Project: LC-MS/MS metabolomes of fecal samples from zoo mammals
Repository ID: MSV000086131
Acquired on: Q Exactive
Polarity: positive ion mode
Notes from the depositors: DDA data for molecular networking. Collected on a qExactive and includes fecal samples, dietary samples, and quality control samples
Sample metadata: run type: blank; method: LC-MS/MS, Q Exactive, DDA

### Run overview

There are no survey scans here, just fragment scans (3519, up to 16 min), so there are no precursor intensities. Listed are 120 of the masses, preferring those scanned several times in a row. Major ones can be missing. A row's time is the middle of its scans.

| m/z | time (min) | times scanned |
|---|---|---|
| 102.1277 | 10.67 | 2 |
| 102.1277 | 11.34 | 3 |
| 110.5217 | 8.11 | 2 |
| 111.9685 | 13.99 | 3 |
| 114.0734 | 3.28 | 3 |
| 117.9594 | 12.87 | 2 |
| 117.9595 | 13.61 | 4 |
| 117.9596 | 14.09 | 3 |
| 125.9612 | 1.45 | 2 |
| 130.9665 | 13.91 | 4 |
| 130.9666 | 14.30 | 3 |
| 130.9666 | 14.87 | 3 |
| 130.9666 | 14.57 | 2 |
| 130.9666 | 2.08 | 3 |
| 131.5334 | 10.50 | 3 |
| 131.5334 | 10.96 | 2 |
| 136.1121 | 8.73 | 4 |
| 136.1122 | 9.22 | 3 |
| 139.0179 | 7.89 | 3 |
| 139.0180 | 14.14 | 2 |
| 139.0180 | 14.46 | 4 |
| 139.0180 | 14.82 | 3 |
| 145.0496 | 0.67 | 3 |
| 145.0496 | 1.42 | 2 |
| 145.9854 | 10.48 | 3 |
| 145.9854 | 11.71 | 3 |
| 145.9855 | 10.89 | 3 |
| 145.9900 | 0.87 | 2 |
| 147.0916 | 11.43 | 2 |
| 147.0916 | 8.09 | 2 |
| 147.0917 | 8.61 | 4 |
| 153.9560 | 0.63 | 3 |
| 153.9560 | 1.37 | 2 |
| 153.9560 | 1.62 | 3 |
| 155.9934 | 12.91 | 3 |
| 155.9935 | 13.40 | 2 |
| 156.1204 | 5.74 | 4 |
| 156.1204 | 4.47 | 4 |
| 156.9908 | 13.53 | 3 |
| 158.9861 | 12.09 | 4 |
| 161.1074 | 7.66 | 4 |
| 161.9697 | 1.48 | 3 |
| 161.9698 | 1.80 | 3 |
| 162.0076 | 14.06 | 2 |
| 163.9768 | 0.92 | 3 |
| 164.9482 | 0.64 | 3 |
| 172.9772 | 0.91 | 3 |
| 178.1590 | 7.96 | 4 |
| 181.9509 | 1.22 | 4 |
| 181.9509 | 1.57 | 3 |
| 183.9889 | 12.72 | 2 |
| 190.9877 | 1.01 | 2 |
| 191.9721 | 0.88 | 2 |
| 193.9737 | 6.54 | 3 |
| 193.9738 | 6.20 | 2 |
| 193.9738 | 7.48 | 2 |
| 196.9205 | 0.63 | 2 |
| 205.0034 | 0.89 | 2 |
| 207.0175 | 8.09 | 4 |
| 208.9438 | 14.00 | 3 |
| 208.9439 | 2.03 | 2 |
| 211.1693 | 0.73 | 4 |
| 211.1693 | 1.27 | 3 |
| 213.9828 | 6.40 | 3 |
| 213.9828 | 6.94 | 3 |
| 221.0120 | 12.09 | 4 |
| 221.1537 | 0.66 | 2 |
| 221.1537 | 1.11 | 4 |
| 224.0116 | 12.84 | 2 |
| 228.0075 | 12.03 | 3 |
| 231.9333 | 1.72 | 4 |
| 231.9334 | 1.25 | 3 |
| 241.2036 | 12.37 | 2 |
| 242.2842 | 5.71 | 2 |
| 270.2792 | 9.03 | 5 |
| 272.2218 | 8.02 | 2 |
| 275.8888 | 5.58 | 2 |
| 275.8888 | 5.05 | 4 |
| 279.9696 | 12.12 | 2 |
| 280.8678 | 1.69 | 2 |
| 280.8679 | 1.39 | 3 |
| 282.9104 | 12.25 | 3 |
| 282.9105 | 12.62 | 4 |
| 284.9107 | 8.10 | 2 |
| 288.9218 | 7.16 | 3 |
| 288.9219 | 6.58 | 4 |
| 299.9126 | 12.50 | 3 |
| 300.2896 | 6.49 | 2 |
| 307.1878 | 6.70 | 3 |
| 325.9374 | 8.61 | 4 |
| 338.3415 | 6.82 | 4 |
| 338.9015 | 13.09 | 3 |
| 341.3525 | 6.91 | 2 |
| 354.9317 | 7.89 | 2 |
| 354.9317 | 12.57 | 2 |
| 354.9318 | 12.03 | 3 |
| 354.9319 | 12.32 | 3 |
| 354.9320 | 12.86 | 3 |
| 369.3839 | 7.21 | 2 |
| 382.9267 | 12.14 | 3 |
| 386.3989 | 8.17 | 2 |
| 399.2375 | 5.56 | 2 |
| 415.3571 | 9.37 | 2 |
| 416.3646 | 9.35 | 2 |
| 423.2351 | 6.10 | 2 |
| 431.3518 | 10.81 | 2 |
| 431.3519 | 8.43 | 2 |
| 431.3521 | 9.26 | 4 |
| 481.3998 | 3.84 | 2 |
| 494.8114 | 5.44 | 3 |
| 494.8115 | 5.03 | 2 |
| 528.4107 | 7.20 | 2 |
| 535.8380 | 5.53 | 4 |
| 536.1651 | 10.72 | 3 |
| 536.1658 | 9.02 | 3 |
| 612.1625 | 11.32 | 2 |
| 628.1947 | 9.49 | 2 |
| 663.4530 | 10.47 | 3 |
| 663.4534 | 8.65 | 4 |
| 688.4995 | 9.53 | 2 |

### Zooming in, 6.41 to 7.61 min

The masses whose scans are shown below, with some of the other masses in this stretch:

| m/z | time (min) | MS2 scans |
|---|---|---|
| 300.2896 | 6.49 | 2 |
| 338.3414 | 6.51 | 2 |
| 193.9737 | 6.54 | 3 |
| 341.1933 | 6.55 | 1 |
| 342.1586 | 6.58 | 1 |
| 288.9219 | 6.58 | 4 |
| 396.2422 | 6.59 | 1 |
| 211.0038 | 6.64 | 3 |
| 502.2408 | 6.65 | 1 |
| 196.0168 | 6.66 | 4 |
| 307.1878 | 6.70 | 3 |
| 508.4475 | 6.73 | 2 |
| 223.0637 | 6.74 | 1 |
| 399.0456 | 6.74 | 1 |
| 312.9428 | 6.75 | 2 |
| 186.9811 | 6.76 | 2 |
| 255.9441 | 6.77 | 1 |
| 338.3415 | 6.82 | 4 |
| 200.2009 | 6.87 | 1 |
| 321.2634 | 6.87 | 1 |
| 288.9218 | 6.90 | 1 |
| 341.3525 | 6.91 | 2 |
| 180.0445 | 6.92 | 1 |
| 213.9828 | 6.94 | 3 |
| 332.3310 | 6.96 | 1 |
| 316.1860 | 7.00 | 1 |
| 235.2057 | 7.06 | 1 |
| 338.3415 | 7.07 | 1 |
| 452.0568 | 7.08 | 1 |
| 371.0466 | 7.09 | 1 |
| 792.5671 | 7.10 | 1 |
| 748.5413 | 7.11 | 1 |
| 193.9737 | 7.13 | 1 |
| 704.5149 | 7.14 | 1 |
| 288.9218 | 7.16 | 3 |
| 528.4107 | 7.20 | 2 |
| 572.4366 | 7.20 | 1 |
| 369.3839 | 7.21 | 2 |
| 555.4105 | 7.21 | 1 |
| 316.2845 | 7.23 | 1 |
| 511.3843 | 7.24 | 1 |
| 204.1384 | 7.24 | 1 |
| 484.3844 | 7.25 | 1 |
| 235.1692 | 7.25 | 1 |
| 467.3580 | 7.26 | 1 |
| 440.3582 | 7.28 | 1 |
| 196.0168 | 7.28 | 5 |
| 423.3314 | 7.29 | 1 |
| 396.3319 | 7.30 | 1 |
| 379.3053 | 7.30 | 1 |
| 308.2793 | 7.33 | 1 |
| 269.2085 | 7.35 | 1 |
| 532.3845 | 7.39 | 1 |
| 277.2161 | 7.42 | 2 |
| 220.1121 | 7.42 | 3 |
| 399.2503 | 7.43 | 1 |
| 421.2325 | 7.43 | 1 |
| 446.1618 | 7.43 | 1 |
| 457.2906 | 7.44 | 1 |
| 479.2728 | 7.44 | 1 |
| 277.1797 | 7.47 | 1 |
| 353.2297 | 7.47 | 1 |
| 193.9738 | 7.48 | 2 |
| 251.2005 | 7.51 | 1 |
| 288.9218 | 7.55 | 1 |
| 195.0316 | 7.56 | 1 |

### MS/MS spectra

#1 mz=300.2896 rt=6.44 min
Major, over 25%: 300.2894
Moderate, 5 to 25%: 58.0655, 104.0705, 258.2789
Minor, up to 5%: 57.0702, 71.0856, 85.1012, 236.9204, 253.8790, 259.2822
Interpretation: The ion is C18H38NO2+.
Fragment ions: 300.2894 C18H38NO2+ (precursor); 258.2789 C16H36NO+ (C2H2O lost); 104.0705 C4H10NO2+; 85.1012 C6H13+; 71.0856 C5H11+; 58.0655 C3H8N+; 57.0702 C4H9+

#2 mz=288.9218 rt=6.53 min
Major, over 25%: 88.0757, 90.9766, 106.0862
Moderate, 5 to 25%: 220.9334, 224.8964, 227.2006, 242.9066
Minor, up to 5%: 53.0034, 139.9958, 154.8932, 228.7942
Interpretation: Likely inorganic or metal-containing ion.

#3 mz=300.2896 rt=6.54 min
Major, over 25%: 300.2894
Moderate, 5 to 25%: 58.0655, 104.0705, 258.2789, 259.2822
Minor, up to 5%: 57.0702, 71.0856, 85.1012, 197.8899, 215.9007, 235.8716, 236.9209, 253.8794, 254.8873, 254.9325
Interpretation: The ion is C18H38NO2+.
Fragment ions: 300.2894 C18H38NO2+ (precursor); 258.2789 C16H36NO+ (C2H2O lost); 104.0705 C4H10NO2+; 85.1012 C6H13+; 71.0856 C5H11+; 58.0655 C3H8N+; 57.0702 C4H9+

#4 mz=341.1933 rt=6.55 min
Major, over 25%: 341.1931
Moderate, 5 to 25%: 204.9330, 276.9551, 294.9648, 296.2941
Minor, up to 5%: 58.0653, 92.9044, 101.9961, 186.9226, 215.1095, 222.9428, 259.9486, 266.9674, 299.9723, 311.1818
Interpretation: Precursor loses CH2O to 311.1818. No confident formula. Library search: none.

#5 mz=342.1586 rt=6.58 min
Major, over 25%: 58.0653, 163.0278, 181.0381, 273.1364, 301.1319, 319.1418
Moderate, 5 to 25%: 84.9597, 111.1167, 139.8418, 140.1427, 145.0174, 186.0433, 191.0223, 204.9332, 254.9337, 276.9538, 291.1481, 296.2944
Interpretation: Likely metal adduct ion.

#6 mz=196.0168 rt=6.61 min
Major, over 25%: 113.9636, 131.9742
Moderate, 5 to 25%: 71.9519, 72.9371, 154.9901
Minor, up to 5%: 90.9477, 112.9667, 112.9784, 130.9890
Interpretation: Likely inorganic or metal-containing ion.

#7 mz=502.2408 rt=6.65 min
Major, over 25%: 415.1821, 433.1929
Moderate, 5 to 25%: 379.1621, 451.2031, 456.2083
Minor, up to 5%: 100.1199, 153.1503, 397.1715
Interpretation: Candidate ion formulas, none certain: C20H41NO11P+, score 0.22. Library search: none.

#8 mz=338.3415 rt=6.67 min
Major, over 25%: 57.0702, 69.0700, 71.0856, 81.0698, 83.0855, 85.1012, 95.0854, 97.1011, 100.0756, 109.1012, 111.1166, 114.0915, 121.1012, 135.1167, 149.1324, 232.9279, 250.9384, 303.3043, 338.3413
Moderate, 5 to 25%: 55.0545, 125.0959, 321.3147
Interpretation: A weak lead: FA 22:1 amide, C22H43NO, [M+H]+.
Fragment ions: 338.3413 C22H44NO+ (precursor); 321.3147 C22H41O+ (NH3 lost); 303.3043 C22H39+ (H2O + NH3 lost); 149.1324 C11H17+; 135.1167 C10H15+; 125.0959 C8H13O+; 121.1012 C9H13+; 114.0915 C6H12NO+; 111.1166 C8H15+; 109.1012 C8H13+; 100.0756 C5H10NO+; 97.1011 C7H13+; 95.0854 C7H11+; 85.1012 C6H13+; 83.0855 C6H11+; 81.0698 C6H9+; 71.0856 C5H11+; 69.0700 C5H9+; 57.0702 C4H9+; 55.0545 C4H7+

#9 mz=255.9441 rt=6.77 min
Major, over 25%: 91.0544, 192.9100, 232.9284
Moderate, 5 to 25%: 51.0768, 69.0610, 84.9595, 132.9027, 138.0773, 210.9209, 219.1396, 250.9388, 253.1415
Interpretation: No confident formula. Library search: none.

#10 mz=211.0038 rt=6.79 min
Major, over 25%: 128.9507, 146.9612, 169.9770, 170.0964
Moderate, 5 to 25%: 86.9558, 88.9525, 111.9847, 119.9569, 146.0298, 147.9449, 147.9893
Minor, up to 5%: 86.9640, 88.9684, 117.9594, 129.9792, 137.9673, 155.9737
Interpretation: Likely inorganic or metal-containing ion.

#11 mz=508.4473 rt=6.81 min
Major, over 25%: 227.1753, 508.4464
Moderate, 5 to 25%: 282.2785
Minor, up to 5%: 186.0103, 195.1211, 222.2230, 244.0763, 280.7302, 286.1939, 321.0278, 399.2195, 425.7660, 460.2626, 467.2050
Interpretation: Candidate ion formulas, none certain: C30H58N3O3+, score 0.18. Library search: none.

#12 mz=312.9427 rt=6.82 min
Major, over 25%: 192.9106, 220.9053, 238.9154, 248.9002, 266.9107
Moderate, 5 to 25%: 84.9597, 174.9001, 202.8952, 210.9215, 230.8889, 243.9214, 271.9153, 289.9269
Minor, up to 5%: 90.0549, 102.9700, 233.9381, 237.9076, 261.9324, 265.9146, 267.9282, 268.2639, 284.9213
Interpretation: Likely inorganic or metal-containing ion.

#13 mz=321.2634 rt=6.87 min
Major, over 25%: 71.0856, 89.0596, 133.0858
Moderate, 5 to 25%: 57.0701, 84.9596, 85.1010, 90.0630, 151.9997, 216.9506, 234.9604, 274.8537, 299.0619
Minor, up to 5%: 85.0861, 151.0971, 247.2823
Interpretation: C17H37O5+; most likely C17H36O5 as [M+H]+. No structure assigned.
Fragment ions: 151.0971 C6H15O4+; 85.1010 C6H13+; 71.0856 C5H11+; 57.0701 C4H9+

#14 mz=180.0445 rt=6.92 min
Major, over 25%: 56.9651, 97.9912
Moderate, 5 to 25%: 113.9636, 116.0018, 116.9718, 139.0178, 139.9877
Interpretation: Reads as calcium adduct ion (CaC6H10N3O+).

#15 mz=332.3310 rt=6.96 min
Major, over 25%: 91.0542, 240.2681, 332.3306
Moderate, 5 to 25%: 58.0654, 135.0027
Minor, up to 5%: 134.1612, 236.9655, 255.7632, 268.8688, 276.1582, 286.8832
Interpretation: [M]+ of C23H42N: Benzyl-dimethyl-tetradecylammonium, CCCCCCCCCCCCCC[N+](C)(C)Cc1ccccc1, or an isomer much like it.
Fragment ions: 332.3306 C23H42N+ (precursor); 240.2681 C16H34N+ (C7H8 lost); 91.0542 C7H7+; 58.0654 C3H8N+

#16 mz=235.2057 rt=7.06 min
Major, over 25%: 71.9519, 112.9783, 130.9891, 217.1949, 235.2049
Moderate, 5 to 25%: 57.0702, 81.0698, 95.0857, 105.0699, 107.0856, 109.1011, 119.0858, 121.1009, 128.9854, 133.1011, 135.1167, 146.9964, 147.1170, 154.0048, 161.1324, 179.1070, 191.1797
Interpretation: Ion formula probably C16H27O+.

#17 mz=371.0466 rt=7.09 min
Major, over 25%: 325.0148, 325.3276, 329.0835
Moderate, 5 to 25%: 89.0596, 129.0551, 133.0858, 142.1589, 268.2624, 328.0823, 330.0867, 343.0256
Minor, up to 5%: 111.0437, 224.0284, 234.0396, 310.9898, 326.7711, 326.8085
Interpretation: No confident formula. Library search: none.

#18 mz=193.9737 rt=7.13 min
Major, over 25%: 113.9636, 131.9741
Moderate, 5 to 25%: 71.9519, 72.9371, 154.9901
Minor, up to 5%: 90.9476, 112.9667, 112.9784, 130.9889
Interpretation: Likely inorganic or metal-containing ion.

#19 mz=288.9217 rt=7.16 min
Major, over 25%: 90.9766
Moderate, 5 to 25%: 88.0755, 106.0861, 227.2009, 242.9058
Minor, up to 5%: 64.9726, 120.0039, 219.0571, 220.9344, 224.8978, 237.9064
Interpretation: Likely inorganic or metal-containing ion.

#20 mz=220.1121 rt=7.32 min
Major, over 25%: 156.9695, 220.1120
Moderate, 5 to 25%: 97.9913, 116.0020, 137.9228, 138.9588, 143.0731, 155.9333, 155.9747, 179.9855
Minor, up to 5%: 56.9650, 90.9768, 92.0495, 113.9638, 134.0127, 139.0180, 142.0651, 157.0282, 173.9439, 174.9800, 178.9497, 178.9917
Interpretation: C16H14N+; most likely C16H13N as [M+H]+. No structure assigned.

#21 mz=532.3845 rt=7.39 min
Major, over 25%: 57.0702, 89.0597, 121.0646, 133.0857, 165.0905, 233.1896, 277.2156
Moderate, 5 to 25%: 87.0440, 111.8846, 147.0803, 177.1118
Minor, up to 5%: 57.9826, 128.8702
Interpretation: [M+NH4]+ of C28H50O8, probably CC(C)(C)CC(C)(C)c1ccc(OCCOCCOCCOCCOCCOCCOCCO)cc1.
Fragment ions: 277.2156 C18H29O2+ (*CCOCCOc1ccc(C(C)(C)CC(C)(C)C)cc1); 233.1896 C16H25O+ (*CCOc1ccc(C(C)(C)CC(C)(C)C)cc1); 165.0905 C10H13O2+; 147.0803 C10H11O+; 121.0646 C8H9O+; 87.0440 C4H7O2+; 57.0702 C4H9+ (*C(C)(C)C)
Chance of each structure for C28H50O8 [M+NH4]+: CC(C)(C)CC(C)(C)c1ccc(OCCOCCOCCOCCOCCOCCOCCO)cc1, p=0.78; something else, p=0.22

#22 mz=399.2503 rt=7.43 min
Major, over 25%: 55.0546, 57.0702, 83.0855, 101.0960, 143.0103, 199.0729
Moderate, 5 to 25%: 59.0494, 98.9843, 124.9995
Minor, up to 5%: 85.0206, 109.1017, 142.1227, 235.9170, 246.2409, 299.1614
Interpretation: Neutral formula C18H39O7P ([M+H]+); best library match Tri(butoxyethyl)phosphate, SMILES CCCCOCCOP(=O)(OCCOCCCC)OCCOCCCC. Regioisomers cannot be ruled out by MS2.
Fragment ions: 299.1614 C12H28O6P+; 199.0729 C6H16O5P+; 143.0103 C2H8O5P+; 124.9995 C2H6O4P+; 101.0960 C6H13O+; 98.9843 H4O4P+; 83.0855 C6H11+; 59.0494 C3H7O+; 57.0702 C4H9+; 55.0546 C4H7+

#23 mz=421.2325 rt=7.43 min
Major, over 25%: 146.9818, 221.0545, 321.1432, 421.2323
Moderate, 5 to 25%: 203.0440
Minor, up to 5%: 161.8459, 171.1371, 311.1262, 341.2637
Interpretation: Appears at about the same time as scan 22, and the two masses fit one molecule, C18H39O7P, as [M+H]+ there and [M+Na]+ here. So this ion is probably C18H39NaO7P+.
Fragment ions: 421.2323 C18H39NaO7P+ (precursor); 321.1432 C12H27NaO6P+; 221.0545 C6H15NaO5P+; 203.0440 C6H13NaO4P+; 146.9818 C2H5NaO4P+
Chance of each structure for C18H39O7P [M+Na]+: Tri(butoxyethyl)phosphate, CCCCOCCOP(=O)(OCCOCCCC)OCCOCCCC, p=0.17; something else, p=0.83

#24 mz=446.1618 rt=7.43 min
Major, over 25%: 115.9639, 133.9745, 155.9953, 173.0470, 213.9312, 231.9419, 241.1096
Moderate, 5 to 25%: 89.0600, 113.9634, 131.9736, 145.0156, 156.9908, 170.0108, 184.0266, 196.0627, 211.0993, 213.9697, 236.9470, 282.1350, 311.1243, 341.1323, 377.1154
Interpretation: No confident formula. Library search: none.

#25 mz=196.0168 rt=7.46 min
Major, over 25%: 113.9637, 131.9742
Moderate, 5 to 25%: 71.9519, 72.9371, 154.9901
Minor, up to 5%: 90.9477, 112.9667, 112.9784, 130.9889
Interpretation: Likely inorganic or metal-containing ion.

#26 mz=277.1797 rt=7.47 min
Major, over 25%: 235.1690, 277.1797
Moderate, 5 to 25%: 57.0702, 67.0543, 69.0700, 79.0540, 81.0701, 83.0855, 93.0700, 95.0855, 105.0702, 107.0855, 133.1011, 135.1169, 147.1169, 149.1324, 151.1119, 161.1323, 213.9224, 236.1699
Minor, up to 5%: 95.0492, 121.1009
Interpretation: The ion is C17H25O3+.
Fragment ions: 277.1797 C17H25O3+ (precursor); 235.1690 C15H23O2+ (C2H2O lost); 161.1323 C12H17+; 151.1119 C10H15O+; 149.1324 C11H17+; 147.1169 C11H15+; 135.1169 C10H15+; 133.1011 C10H13+; 121.1009 C9H13+; 107.0855 C8H11+; 105.0702 C8H9+; 95.0855 C7H11+; 95.0492 C6H7O+; 93.0700 C7H9+; 83.0855 C6H11+; 81.0701 C6H9+; 79.0540 C6H7+; 69.0700 C5H9+; 67.0543 C5H7+; 57.0702 C4H9+

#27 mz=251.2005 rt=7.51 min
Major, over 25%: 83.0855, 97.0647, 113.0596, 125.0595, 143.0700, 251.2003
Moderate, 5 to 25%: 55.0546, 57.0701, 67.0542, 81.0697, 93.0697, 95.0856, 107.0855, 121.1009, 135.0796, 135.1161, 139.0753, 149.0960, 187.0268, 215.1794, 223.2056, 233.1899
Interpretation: The ion is C16H27O2+.
Fragment ions: 251.2003 C16H27O2+ (precursor); 233.1899 C16H25O+ (H2O lost); 223.2056 C15H27O+ (CO lost); 215.1794 C16H23+ (2 H2O lost); 149.0960 C10H13O+; 139.0753 C8H11O2+; 135.1161 C10H15+; 135.0796 C9H11O+; 125.0595 C7H9O2+; 121.1009 C9H13+; 113.0596 C6H9O2+; 107.0855 C8H11+; 97.0647 C6H9O+; 95.0856 C7H11+; 93.0697 C7H9+; 83.0855 C6H11+; 81.0697 C6H9+; 67.0542 C5H7+; 57.0701 C4H9+; 55.0546 C4H7+

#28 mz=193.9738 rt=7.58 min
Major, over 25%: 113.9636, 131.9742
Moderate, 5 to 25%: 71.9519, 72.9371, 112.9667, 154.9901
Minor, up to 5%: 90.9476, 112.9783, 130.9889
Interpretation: Likely inorganic or metal-containing ion.

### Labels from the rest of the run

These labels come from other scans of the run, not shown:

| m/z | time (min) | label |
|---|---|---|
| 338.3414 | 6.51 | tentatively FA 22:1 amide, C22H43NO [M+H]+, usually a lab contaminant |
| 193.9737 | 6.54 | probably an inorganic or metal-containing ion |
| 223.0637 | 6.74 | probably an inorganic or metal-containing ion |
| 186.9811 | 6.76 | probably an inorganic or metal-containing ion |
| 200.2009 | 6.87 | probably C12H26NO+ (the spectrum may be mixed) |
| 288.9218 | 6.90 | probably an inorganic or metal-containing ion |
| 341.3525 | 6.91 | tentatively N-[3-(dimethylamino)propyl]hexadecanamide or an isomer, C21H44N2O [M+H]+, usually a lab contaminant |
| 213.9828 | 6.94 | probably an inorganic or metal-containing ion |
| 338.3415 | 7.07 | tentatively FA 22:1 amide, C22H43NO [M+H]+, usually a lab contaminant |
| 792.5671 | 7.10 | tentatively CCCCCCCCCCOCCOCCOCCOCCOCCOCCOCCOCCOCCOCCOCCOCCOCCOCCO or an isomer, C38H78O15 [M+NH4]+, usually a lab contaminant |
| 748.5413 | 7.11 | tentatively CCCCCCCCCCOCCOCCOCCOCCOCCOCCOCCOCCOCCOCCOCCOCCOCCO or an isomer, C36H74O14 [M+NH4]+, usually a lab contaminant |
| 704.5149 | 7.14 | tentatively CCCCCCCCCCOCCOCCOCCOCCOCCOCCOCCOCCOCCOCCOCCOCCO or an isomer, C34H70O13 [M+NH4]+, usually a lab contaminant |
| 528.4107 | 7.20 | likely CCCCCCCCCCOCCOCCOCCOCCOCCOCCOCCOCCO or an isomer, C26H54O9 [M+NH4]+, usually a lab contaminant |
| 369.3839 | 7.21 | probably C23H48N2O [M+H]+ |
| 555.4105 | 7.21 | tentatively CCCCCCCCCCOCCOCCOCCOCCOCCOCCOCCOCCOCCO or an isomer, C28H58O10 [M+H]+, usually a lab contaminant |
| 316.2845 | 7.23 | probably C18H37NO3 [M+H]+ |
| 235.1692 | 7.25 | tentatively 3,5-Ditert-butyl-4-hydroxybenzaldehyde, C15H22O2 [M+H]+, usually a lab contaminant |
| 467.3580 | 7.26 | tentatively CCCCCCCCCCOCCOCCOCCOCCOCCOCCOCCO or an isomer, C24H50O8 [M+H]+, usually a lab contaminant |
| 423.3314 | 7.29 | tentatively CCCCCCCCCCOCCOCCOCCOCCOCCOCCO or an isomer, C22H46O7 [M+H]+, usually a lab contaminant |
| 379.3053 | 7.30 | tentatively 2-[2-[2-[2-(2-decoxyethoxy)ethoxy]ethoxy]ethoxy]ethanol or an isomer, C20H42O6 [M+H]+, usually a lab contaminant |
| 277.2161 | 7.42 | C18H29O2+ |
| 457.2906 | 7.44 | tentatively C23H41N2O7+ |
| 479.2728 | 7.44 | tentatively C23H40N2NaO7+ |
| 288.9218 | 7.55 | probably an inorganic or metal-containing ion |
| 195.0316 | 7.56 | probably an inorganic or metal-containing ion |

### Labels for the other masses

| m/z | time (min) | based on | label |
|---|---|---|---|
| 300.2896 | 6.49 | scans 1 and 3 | C18H38NO2+ |
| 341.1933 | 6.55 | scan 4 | no label |
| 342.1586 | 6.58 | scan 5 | probably a metal adduct ion |
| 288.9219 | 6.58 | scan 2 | probably an inorganic or metal-containing ion |
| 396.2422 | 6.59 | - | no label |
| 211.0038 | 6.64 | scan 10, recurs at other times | probably an inorganic or metal-containing ion (perhaps background, or a peak's tail) |
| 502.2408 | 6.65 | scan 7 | no label |
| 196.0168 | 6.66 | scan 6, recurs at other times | probably an inorganic or metal-containing ion (perhaps background, or a peak's tail) |
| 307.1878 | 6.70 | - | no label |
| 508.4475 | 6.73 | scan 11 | no label |
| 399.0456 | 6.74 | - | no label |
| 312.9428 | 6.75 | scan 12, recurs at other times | probably an inorganic or metal-containing ion (perhaps background, or a peak's tail) |
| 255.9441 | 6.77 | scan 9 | no label |
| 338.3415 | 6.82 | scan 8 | tentatively FA 22:1 amide, C22H43NO [M+H]+, usually a lab contaminant |
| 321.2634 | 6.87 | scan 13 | probably C17H36O5 [M+H]+ |
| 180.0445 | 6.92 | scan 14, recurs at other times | probably a calcium adduct ion (perhaps background, or a peak's tail) |
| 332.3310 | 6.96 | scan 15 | Benzyl-dimethyl-tetradecylammonium or an isomer, C23H42N [M]+, usually a lab contaminant |
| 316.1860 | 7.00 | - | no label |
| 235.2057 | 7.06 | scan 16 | tentatively C16H27O+ |
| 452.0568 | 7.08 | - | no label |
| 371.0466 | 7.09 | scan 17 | no label |
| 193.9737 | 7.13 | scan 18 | probably an inorganic or metal-containing ion |
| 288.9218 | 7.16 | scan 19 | probably an inorganic or metal-containing ion |
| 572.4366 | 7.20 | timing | probably [M+NH4]+ of the molecule that gives 555.4105 (tentatively CCCCCCCCCCOCCOCCOCCOCCOCCOCCOCCOCCOCCO or an isomer), usually a lab contaminant |
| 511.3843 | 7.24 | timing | probably [M+H]+ of the molecule that gives 528.4107 (likely CCCCCCCCCCOCCOCCOCCOCCOCCOCCOCCOCCO or an isomer), usually a lab contaminant |
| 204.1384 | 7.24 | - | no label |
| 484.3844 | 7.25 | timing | probably [M+NH4]+ of the molecule that gives 467.3580 (tentatively CCCCCCCCCCOCCOCCOCCOCCOCCOCCOCCO or an isomer), usually a lab contaminant |
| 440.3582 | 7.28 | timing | probably [M+NH4]+ of the molecule that gives 423.3314 (tentatively CCCCCCCCCCOCCOCCOCCOCCOCCOCCO or an isomer), usually a lab contaminant |
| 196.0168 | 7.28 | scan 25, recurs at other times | probably an inorganic or metal-containing ion (perhaps background, or a peak's tail) |
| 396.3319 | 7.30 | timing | probably [M+NH4]+ of the molecule that gives 379.3053 (C20H42O6), usually a lab contaminant |
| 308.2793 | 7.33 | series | probably a PEG-type polymer or detergent, one of a series 44.026 Da apart in neutral mass |
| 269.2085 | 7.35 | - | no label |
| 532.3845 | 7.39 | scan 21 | likely CC(C)(C)CC(C)(C)c1ccc(OCCOCCOCCOCCOCCOCCOCCO)cc1, C28H50O8 [M+NH4]+, usually a lab contaminant |
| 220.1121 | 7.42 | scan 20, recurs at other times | probably C16H13N [M+H]+ (perhaps background, or a peak's tail) |
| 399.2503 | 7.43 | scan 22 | putatively Tri(butoxyethyl)phosphate, C18H39O7P [M+H]+, usually a lab contaminant |
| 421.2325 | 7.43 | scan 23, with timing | probably [M+Na]+ of the molecule that gives 399.2503 (putatively Tri(butoxyethyl)phosphate), usually a lab contaminant |
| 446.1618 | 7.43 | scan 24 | no label |
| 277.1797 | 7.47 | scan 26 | C17H25O3+ |
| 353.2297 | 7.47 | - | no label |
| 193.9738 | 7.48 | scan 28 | probably an inorganic or metal-containing ion |
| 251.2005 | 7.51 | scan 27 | C16H27O2+ |

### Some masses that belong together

- At 7.20 min, 2 masses probably come from one molecule, likely CCCCCCCCCCOCCOCCOCCOCCOCCOCCOCCOCCO or an isomer (C26H54O9), usually a lab contaminant: 528.4107 [M+NH4]+ and 511.3843 [M+H]+.
- At 7.21 min, 2 masses probably come from one molecule, tentatively CCCCCCCCCCOCCOCCOCCOCCOCCOCCOCCOCCOCCO or an isomer (C28H58O10), usually a lab contaminant: 555.4105 [M+H]+ and 572.4366 [M+NH4]+.
- At 7.26 min, 2 masses probably come from one molecule, tentatively CCCCCCCCCCOCCOCCOCCOCCOCCOCCOCCO or an isomer (C24H50O8), usually a lab contaminant: 467.3580 [M+H]+ and 484.3844 [M+NH4]+.
- At 7.29 min, 2 masses probably come from one molecule, tentatively CCCCCCCCCCOCCOCCOCCOCCOCCOCCO or an isomer (C22H46O7), usually a lab contaminant: 423.3314 [M+H]+ and 440.3582 [M+NH4]+.
- At 7.30 min, 2 masses probably come from one molecule, tentatively 2-[2-[2-[2-(2-decoxyethoxy)ethoxy]ethoxy]ethoxy]ethanol or an isomer (C20H42O6), usually a lab contaminant: 379.3053 [M+H]+ and 396.3319 [M+NH4]+.
- At 7.43 min, 2 masses probably come from one molecule, putatively Tri(butoxyethyl)phosphate (C18H39O7P), usually a lab contaminant: 399.2503 [M+H]+ and 421.2325 [M+Na]+.